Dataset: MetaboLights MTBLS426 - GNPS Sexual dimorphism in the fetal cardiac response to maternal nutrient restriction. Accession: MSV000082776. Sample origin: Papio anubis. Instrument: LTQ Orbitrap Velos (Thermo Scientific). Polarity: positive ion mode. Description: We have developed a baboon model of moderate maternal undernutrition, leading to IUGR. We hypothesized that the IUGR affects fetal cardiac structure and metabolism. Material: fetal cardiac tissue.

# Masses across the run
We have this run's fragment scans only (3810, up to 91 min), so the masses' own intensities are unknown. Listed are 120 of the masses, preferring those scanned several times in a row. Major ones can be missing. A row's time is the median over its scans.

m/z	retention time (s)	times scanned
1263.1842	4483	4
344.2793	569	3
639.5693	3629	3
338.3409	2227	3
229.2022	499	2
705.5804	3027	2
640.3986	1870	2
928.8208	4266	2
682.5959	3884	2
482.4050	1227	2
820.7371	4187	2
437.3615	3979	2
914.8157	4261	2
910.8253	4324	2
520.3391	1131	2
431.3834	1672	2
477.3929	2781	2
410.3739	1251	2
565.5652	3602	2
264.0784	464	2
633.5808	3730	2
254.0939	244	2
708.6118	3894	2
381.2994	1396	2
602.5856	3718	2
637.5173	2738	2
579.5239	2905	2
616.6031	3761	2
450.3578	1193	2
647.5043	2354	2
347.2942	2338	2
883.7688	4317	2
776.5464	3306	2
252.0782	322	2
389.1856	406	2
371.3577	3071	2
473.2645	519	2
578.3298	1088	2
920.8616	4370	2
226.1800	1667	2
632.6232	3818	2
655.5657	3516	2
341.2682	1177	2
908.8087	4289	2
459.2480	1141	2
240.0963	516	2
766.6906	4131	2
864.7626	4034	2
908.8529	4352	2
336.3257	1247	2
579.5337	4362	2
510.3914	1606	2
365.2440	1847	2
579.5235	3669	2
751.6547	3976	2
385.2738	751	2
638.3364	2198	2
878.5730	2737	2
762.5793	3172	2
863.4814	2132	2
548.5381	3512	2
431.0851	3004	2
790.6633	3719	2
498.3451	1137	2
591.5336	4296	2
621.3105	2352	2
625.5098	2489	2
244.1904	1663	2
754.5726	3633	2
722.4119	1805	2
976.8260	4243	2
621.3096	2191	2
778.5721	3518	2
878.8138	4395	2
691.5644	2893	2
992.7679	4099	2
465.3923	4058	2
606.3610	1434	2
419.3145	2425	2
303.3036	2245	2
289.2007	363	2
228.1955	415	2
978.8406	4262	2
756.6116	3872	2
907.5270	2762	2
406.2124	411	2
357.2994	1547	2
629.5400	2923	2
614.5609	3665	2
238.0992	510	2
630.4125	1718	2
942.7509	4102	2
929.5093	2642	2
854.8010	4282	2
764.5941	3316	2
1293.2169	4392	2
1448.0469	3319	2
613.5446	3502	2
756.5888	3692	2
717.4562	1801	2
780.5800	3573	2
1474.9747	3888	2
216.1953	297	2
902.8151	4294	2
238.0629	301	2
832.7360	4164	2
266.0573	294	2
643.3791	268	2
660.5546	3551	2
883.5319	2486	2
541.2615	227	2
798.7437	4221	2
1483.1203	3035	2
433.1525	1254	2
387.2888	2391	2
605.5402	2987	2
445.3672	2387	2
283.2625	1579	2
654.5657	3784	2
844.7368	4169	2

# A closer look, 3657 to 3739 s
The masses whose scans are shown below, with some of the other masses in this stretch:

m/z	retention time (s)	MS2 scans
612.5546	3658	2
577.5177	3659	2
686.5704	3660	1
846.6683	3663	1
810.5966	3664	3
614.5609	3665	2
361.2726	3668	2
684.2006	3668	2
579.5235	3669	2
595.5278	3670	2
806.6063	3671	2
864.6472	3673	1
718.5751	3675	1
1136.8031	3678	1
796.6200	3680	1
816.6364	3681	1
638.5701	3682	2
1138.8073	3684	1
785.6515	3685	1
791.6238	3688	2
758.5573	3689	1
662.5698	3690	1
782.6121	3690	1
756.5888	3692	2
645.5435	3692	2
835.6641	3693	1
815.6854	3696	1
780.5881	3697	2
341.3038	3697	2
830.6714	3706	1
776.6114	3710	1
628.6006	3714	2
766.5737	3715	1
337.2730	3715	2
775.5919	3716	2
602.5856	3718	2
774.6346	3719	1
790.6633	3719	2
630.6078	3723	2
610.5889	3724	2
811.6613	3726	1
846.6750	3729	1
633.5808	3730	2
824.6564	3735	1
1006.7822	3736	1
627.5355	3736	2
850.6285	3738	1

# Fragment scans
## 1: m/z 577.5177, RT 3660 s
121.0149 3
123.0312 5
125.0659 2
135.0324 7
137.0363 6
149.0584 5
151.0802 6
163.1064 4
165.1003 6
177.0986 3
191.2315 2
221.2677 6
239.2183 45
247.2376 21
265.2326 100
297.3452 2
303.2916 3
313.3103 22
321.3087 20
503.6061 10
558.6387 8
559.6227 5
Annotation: Best ion formula, uncertain: C37H69O4+. Some main peaks are unassigned, so the spectrum may be mixed.

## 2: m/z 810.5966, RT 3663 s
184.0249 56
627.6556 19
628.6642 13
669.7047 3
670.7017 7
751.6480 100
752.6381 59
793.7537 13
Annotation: Best ion formula, uncertain: C46H85NO8P+. Some main peaks are unassigned, so the spectrum may be mixed.

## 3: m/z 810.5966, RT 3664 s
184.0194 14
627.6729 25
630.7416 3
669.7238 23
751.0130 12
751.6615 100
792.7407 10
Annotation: Best ion formula, uncertain: C46H85NO8P+. Some main peaks are unassigned, so the spectrum may be mixed.

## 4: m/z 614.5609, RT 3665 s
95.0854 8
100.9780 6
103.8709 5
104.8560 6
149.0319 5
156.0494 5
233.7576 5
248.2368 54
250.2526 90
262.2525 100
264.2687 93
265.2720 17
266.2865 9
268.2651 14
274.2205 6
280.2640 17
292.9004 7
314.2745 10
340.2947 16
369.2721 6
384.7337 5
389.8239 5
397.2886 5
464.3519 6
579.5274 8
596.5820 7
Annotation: By mass alone: 95.0854 C7H11+. Tentative formulas, best first: C39H72N3O2+ 0.14. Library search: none.

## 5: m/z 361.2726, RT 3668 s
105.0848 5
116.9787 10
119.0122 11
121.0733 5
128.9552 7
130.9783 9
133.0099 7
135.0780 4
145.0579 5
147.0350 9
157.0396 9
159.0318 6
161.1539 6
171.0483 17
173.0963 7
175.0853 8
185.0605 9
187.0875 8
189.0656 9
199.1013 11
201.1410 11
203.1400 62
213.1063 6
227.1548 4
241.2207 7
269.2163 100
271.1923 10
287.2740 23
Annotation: Best ion formula, uncertain: C23H37O3+. Some main peaks are unassigned, so the spectrum may be mixed.

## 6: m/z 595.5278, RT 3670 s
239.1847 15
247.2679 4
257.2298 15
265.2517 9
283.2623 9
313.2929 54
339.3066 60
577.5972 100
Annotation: Best ion formula, uncertain: C37H71O5+. Another ion of the same compound would help confirm this. Some main peaks are unassigned, so the spectrum may be mixed.

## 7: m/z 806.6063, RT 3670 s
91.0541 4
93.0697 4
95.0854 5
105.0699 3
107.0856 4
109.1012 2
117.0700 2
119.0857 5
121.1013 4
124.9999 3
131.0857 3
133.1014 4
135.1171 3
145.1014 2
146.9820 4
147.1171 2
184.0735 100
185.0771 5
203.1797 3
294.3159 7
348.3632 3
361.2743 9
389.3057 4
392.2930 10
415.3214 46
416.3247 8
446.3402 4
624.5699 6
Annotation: Best ion formula, uncertain: C47H85NO7P+. Estimated probability 0.69.
Peak assignments: m/z 624.5699 C42H74NO2+ | m/z 446.3402 C24H49NO4P+ | m/z 415.3214 C27H43O3+ | m/z 361.2743 C23H37O3+ | m/z 294.3159 C20H40N+ | m/z 184.0735 C5H15NO4P+ | m/z 121.1013 C9H13+ | m/z 119.0857 C9H11+ | m/z 95.0854 C7H11+

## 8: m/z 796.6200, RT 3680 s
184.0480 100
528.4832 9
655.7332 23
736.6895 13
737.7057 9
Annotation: Best ion formula, uncertain: C46H87NO7P+.

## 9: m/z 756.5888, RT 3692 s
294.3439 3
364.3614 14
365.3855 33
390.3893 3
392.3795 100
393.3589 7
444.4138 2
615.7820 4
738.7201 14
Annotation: Ion formula C43H83NO7P+; adduct and structure open. This scan alone may not settle the call. Some main peaks are unassigned, so the spectrum may be mixed.

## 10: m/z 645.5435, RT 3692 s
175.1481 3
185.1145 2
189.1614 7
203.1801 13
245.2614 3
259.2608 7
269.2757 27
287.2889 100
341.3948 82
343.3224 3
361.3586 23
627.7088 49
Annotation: Ion formula C41H73O5+; adduct and structure open. This scan alone may not settle the call. Some main peaks are unassigned, so the spectrum may be mixed.

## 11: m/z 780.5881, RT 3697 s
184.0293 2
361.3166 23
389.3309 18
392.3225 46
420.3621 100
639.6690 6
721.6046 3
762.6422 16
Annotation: Best ion formula, uncertain: C45H83NO7P+. Estimated probability 0.79.

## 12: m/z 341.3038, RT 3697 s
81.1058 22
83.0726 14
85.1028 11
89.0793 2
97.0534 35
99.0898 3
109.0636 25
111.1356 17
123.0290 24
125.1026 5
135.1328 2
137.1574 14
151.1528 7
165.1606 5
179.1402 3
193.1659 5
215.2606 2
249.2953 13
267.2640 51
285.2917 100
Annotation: Ion formula C21H41O3+; adduct and structure open. This scan alone may not settle the call. Some main peaks are unassigned, so the spectrum may be mixed.

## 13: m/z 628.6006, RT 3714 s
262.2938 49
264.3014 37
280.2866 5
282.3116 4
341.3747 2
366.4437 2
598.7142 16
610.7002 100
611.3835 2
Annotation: Ion formula C42H78NO2+; adduct and structure open. This scan alone may not settle the call. Some main peaks are unassigned, so the spectrum may be mixed.

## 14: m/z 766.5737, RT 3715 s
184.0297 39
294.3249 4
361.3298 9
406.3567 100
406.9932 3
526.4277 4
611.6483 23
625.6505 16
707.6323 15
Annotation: Likely the lipid PC 36:3 (C44H82NO8P, [M+H-H2O]+). Estimated probability 0.71.
Peak assignments: m/z 526.4277 C34H56NO3+ | m/z 361.3298 C21H45O4+

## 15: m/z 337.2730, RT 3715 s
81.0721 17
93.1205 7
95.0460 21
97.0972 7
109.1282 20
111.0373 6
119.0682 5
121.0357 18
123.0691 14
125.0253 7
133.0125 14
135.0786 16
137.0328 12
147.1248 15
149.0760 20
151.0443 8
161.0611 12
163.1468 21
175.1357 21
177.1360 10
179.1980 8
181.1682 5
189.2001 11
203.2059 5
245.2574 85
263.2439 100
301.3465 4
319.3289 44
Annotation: Ion formula C21H37O3+; adduct and structure open. This scan alone may not settle the call. Some main peaks are unassigned, so the spectrum may be mixed.

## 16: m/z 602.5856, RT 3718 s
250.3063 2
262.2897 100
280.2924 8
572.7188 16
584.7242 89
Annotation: Ion formula C40H76NO2+; adduct and structure open. This scan alone may not settle the call. Some main peaks are unassigned, so the spectrum may be mixed.

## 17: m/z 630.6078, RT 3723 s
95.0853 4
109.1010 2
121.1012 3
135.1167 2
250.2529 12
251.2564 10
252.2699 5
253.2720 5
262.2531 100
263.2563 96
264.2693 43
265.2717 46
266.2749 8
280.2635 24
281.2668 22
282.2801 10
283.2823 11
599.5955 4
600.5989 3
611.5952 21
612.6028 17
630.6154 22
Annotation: Best ion formula, uncertain: C42H78NO2+. The selected precursor is its M+2 isotope peak.

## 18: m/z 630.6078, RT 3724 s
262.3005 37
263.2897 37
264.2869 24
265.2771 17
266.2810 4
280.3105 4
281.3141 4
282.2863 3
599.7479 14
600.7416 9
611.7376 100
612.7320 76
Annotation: Best ion formula, uncertain: C42H78NO2+. The selected precursor is its M+2 isotope peak.

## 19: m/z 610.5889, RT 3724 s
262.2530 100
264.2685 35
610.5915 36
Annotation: Best ion formula, uncertain: C42H76NO+. Estimated probability 0.60.
Peak assignments: m/z 610.5915 C42H76NO+ (precursor) | m/z 264.2685 C18H34N+ | m/z 262.2530 C18H32N+

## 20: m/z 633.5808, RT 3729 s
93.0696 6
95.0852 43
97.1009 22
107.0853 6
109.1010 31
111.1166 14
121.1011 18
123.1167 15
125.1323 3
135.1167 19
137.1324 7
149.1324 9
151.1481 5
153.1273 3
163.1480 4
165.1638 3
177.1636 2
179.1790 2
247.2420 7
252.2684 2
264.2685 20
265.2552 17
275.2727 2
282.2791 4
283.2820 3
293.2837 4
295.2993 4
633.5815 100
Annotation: Best ion formula, uncertain: C41H77O4+. Estimated probability 0.81.
Peak assignments: m/z 633.5815 C41H77O4+ (precursor) | m/z 295.2993 C20H39O+ | m/z 293.2837 C20H37O+ | m/z 275.2727 C20H35+ | m/z 247.2420 C18H31+ | m/z 179.1790 C13H23+ | m/z 177.1636 C13H21+ | m/z 165.1638 C12H21+ | m/z 163.1480 C12H19+ | m/z 153.1273 C10H17O+ | m/z 151.1481 C11H19+ | m/z 149.1324 C11H17+ | m/z 137.1324 C10H17+ | m/z 135.1167 C10H15+ | m/z 125.1323 C9H17+ | m/z 123.1167 C9H15+ | m/z 121.1011 C9H13+ | m/z 111.1166 C8H15+ | m/z 109.1010 C8H13+ | m/z 107.0853 C8H11+ | m/z 97.1009 C7H13+ | m/z 95.0852 C7H11+ | m/z 93.0696 C7H9+

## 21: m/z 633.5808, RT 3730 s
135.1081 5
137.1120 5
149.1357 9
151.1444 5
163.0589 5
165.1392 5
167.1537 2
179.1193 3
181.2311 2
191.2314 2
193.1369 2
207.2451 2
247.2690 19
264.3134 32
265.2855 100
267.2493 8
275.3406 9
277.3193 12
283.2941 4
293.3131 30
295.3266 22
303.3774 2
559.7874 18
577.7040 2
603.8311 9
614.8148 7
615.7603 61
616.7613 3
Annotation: Best ion formula, uncertain: C41H77O4+. Some main peaks are unassigned, so the spectrum may be mixed.

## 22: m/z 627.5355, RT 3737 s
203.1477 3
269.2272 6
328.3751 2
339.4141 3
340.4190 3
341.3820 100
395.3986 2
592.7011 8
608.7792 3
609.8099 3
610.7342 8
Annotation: Ion formula C41H71O4+; adduct and structure open. This scan alone may not settle the call.

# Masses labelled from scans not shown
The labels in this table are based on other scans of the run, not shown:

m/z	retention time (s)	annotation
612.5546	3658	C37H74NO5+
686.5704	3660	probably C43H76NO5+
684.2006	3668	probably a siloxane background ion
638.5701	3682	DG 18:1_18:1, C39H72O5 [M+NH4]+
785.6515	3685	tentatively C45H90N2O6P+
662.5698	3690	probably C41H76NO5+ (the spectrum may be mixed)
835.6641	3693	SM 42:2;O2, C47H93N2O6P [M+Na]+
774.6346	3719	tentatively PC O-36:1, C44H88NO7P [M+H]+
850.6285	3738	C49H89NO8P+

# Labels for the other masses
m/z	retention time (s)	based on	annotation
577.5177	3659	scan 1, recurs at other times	tentatively C37H69O4+ (the spectrum may be mixed) (perhaps background, or a peak's tail)
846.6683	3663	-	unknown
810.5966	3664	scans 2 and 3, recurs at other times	tentatively C46H85NO8P+ (the spectrum may be mixed) (perhaps background, or a peak's tail)
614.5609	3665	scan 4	unknown
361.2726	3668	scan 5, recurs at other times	tentatively C23H37O3+ (the spectrum may be mixed) (perhaps background, or a peak's tail)
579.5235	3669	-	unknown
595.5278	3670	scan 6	tentatively C37H71O5+ (the spectrum may be mixed)
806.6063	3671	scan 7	tentatively C47H85NO7P+
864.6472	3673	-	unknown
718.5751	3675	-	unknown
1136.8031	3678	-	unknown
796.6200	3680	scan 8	tentatively C46H87NO7P+
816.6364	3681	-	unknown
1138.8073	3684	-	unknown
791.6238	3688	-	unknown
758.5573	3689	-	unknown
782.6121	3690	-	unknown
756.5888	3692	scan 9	probably C43H83NO7P+ (the spectrum may be mixed)
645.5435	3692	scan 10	probably C41H73O5+ (the spectrum may be mixed)
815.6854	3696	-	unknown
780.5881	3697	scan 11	tentatively C45H83NO7P+
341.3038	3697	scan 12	probably C21H41O3+ (the spectrum may be mixed)
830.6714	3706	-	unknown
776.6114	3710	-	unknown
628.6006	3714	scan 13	probably C42H78NO2+ (the spectrum may be mixed)
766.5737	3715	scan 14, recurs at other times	likely PC 36:3, C44H82NO8P [M+H-H2O]+ (perhaps background, or a peak's tail)
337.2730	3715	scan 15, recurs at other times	probably C21H37O3+ (the spectrum may be mixed) (perhaps background, or a peak's tail)
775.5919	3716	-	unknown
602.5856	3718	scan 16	probably C40H76NO2+ (the spectrum may be mixed)
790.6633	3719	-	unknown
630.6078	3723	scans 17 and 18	perhaps an isotope peak of C42H78NO2+
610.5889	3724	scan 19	tentatively C42H76NO+
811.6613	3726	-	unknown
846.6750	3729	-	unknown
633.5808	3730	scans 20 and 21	tentatively C41H77O4+
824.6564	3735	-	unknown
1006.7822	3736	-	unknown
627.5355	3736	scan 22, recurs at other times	probably C41H71O4+ (perhaps background, or a peak's tail)